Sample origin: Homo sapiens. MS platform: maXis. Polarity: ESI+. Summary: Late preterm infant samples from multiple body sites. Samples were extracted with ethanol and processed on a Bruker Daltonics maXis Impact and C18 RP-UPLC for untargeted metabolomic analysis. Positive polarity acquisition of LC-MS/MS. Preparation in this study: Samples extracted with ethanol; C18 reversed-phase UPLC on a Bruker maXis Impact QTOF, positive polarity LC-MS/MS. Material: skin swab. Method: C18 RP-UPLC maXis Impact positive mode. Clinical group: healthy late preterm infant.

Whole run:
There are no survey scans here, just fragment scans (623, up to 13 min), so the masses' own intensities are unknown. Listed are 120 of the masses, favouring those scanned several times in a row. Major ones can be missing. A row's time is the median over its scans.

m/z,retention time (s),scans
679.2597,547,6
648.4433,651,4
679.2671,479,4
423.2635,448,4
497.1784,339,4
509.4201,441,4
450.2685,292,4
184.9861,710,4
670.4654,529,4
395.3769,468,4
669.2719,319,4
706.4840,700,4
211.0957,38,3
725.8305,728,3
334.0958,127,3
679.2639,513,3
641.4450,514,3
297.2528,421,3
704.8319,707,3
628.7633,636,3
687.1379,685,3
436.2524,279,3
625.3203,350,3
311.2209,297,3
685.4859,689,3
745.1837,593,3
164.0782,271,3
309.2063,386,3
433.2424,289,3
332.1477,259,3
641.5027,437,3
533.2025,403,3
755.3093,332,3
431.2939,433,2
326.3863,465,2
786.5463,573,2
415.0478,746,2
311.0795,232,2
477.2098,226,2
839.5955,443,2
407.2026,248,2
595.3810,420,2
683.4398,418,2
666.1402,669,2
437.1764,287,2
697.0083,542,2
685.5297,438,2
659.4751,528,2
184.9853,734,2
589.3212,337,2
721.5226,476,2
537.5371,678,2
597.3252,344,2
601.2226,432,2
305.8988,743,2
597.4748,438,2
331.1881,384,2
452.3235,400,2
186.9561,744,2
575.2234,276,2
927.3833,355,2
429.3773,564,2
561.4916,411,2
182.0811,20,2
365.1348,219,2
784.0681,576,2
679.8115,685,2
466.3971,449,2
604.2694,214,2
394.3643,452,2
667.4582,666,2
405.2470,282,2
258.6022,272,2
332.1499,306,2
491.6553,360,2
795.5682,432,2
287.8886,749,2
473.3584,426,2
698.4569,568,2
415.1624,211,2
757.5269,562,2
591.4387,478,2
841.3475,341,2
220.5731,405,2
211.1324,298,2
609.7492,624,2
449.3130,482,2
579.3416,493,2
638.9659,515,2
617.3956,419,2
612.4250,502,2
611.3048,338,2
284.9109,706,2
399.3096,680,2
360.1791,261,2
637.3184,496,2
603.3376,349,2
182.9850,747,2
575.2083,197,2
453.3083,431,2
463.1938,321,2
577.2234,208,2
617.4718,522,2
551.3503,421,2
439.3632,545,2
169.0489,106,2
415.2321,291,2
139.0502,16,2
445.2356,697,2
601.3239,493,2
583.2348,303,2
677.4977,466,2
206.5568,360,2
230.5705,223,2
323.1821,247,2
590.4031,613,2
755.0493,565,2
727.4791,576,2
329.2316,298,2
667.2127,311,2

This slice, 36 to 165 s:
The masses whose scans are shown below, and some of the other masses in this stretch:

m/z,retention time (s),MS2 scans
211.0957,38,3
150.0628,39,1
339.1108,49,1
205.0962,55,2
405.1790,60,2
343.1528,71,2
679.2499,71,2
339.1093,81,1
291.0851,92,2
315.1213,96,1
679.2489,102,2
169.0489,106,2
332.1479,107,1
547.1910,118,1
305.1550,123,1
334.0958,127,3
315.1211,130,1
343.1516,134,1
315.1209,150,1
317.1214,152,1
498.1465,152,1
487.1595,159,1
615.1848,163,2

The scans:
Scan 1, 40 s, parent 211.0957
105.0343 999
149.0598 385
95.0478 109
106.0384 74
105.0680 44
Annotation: Likely 2-(2-Hydroxyethoxy)ethyl benzoate, O=C(OCCOCCO)c1ccccc1 (C11H14O4, [M+H]+). Likely class: Benzene and substituted derivatives.
Candidates for C11H14O4 [M+H]+, with the chance of each:
- 2-(2-Hydroxyethoxy)ethyl benzoate, O=C(OCCOCCO)c1ccccc1 (74%)
- none of these (26%)
Peak assignments:
- 149.0598: C9H9O2+ (piece *CCOC(=O)c1ccccc1)
- 105.0343: C7H5O+ benzoyl
- 95.0478: C6H7O+

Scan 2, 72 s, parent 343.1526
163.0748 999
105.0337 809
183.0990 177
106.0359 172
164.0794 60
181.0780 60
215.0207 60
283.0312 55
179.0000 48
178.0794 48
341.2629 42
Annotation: Tentatively Di(propylene glycol) dibenzoate, CC(COCC(C)OC(=O)c1ccccc1)OC(=O)c1ccccc1 or a related isomer (C20H22O5, [M+H]+). This scan alone may not settle the call.
Candidates for C20H22O5 [M+H]+, with the chance of each:
- Di(propylene glycol) dibenzoate, CC(COCC(C)OC(=O)c1ccccc1)OC(=O)c1ccccc1 (44%)
- 3-(3-benzoyloxypropoxy)propyl benzoate, O=C(OCCCOCCCOC(=O)c1ccccc1)c1ccccc1 (20%)
- 2-(2-benzoyloxypropoxy)propyl benzoate, CC(COC(=O)c1ccccc1)OCC(C)OC(=O)c1ccccc1 (12%)
- 3-(2-benzoyloxypropoxy)propyl benzoate, CC(COCCCOC(=O)c1ccccc1)OC(=O)c1ccccc1 (9%)
- none of these (15%)
Peak assignments:
- 163.0748: C10H11O2+
- 105.0337: C7H5O+

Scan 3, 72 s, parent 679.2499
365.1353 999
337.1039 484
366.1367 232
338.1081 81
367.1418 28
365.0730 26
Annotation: Candidate ion formulas, none certain: C29H43O18+ 0.09.

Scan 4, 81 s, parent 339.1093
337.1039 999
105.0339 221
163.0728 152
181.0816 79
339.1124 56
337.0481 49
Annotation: Tentatively Diethylene glycol dibenzoate, O=C(OCCOCCOC(=O)c1ccccc1)c1ccccc1 (C18H18O5, [M+Na]+). The selected precursor is its M+2 isotope peak.

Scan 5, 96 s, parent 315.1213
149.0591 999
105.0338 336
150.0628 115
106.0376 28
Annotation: Likely Diethylene glycol dibenzoate, O=C(OCCOCCOC(=O)c1ccccc1)c1ccccc1 (C18H18O5, [M+H]+). This scan alone may not settle the call.
Candidates for C18H18O5 [M+H]+, with the chance of each:
- Diethylene glycol dibenzoate, O=C(OCCOCCOC(=O)c1ccccc1)c1ccccc1 (81%)
- none of these (19%)
Peak assignments:
- 149.0591: C9H9O2+ (piece *CCOC(=O)c1ccccc1)
- 105.0338: C7H5O+ benzoyl

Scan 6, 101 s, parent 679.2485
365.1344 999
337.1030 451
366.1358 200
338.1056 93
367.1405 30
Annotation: Candidate ion formulas, none certain: C29H43O18+ 0.24.

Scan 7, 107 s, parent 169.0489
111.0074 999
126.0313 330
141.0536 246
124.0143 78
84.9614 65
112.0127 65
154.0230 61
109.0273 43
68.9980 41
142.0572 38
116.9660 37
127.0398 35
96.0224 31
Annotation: Tentatively 2,6-Dimethoxyquinone, COC1=CC(=O)C=C(OC)C1=O (C8H8O4, [M+H]+).
Candidates for C8H8O4 [M+H]+, with the chance of each:
- 2,6-Dimethoxyquinone, COC1=CC(=O)C=C(OC)C1=O (60%)
- 2,5-Dimethoxy-1,4-benzoquinone, COC1=CC(=O)C(OC)=CC1=O (14%)
- 4,5-dimethoxycyclohexa-3,5-diene-1,2-dione, COC1=CC(=O)C(=O)C=C1OC (5%)
- 3,5-dimethoxycyclohexa-3,5-diene-1,2-dione, COC1=CC(=O)C(=O)C(OC)=C1 (4%)
- none of these (17%)
Peak assignments:
- 141.0536: C7H9O3+ (CO lost)
- 111.0074: C5H3O3+ (C3H6O lost)
- 109.0273: C6H5O2+ (C2H4O2 lost)
- 68.9980: C3HO2+

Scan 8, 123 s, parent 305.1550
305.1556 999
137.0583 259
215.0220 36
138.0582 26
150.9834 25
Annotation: Likely Hexaethylene glycol, OCCOCCOCCOCCOCCOCCO (C12H26O7, [M+Na]+). Another ion of the same compound would help confirm this.

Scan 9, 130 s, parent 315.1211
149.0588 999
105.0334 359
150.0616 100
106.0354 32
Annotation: Likely Diethylene glycol dibenzoate, O=C(OCCOCCOC(=O)c1ccccc1)c1ccccc1 (C18H18O5, [M+H]+). This scan alone may not settle the call.
Candidates for C18H18O5 [M+H]+, with the chance of each:
- Diethylene glycol dibenzoate, O=C(OCCOCCOC(=O)c1ccccc1)c1ccccc1 (82%)
- none of these (18%)
Peak assignments:
- 149.0588: C9H9O2+ (piece *CCOC(=O)c1ccccc1)
- 105.0334: C7H5O+ benzoyl

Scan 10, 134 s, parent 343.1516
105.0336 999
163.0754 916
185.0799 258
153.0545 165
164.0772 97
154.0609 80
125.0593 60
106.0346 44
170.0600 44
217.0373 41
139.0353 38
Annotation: Tentatively Di(propylene glycol) dibenzoate, CC(COCC(C)OC(=O)c1ccccc1)OC(=O)c1ccccc1 (C20H22O5, [M+H]+). Likely class: Benzene and substituted derivatives.
Candidates for C20H22O5 [M+H]+, with the chance of each:
- Di(propylene glycol) dibenzoate, CC(COCC(C)OC(=O)c1ccccc1)OC(=O)c1ccccc1 (59%)
- 2-(2-benzoyloxypropoxy)propyl benzoate, CC(COC(=O)c1ccccc1)OCC(C)OC(=O)c1ccccc1 (11%)
- 3-(3-benzoyloxypropoxy)propyl benzoate, O=C(OCCCOCCCOC(=O)c1ccccc1)c1ccccc1 (10%)
- 2-(1-benzoyloxypropan-2-yloxy)propyl benzoate, CC(COC(=O)c1ccccc1)OC(C)COC(=O)c1ccccc1 (9%)
- none of these (11%)
Peak assignments:
- 185.0799: C9H13O4+
- 163.0754: C10H11O2+
- 153.0545: C8H9O3+
- 125.0593: C7H9O2+
- 105.0336: C7H5O+

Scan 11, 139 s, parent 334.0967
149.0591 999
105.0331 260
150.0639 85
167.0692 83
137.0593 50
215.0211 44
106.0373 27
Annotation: Unknown.

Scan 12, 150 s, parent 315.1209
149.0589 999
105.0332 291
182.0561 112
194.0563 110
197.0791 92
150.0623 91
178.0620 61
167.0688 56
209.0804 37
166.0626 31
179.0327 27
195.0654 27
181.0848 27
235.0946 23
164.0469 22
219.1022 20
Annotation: Likely Diethylene glycol dibenzoate, O=C(OCCOCCOC(=O)c1ccccc1)c1ccccc1 (C18H18O5, [M+H]+).
Candidates for C18H18O5 [M+H]+, with the chance of each:
- Diethylene glycol dibenzoate, O=C(OCCOCCOC(=O)c1ccccc1)c1ccccc1 (79%)
- none of these (21%)
Peak assignments:
- 197.0791: C10H13O4+
- 167.0688: C9H11O3+ (piece *OCCOC(=O)c1ccccc1)
- 149.0589: C9H9O2+ (piece *CCOC(=O)c1ccccc1)
- 105.0332: C7H5O+ benzoyl

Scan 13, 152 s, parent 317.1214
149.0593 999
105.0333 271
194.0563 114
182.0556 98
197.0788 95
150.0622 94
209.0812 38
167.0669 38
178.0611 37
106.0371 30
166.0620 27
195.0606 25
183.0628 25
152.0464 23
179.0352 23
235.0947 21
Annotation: Ion formula probably C14H21O8+. The call may need more than this one scan.
Peak assignments:
- 149.0593: C9H9O2+
- 105.0333: C7H5O+

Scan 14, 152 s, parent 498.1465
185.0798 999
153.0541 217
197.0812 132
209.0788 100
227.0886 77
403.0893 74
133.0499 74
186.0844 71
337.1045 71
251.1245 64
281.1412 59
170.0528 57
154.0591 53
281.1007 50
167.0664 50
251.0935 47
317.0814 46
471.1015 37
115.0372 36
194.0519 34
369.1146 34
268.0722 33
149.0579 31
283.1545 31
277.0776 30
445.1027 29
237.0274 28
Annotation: Ion formula probably C19H29N3NaO9S+. Another ion of the same compound would help confirm this.
Peak assignments:
- 197.0812: C10H13O4+
- 170.0528: C4H9N3NaO3+
- 133.0499: C5H9O4+

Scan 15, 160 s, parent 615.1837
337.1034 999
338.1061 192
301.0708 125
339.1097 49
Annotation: Candidate ion formulas, none certain: C34H31O11+ 0.10.

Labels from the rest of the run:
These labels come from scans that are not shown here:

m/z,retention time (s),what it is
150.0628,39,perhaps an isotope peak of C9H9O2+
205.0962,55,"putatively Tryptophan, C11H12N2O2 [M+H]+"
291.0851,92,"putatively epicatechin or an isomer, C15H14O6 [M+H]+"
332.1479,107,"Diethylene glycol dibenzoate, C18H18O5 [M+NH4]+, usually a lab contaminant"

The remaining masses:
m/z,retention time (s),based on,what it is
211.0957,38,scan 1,"likely 2-(2-Hydroxyethoxy)ethyl benzoate, C11H14O4 [M+H]+, usually a lab contaminant"
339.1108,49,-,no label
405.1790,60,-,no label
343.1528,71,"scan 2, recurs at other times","tentatively Di(propylene glycol) dibenzoate or an isomer, C20H22O5 [M+H]+, usually a lab contaminant (perhaps background, or a peak's tail)"
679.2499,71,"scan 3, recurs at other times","no label (perhaps background, or a peak's tail)"
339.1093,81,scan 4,perhaps an isotope peak of C18H18NaO5+
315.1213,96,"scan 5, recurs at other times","likely Diethylene glycol dibenzoate, C18H18O5 [M+H]+, usually a lab contaminant (perhaps background, or a peak's tail)"
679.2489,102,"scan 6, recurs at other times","no label (perhaps background, or a peak's tail)"
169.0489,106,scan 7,"tentatively 2,6-Dimethoxyquinone, C8H8O4 [M+H]+"
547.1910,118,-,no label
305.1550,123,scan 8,"likely Hexaethylene glycol, C12H26O7 [M+Na]+, usually a lab contaminant"
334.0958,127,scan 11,no label
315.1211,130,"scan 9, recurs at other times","likely Diethylene glycol dibenzoate, C18H18O5 [M+H]+, usually a lab contaminant (perhaps background, or a peak's tail)"
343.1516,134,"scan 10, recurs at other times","tentatively Di(propylene glycol) dibenzoate, C20H22O5 [M+H]+, usually a lab contaminant (perhaps background, or a peak's tail)"
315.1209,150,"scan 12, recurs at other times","likely Diethylene glycol dibenzoate, C18H18O5 [M+H]+, usually a lab contaminant (perhaps background, or a peak's tail)"
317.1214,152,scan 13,tentatively C14H21O8+
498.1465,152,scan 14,tentatively C19H29N3NaO9S+
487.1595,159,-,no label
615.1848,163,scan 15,no label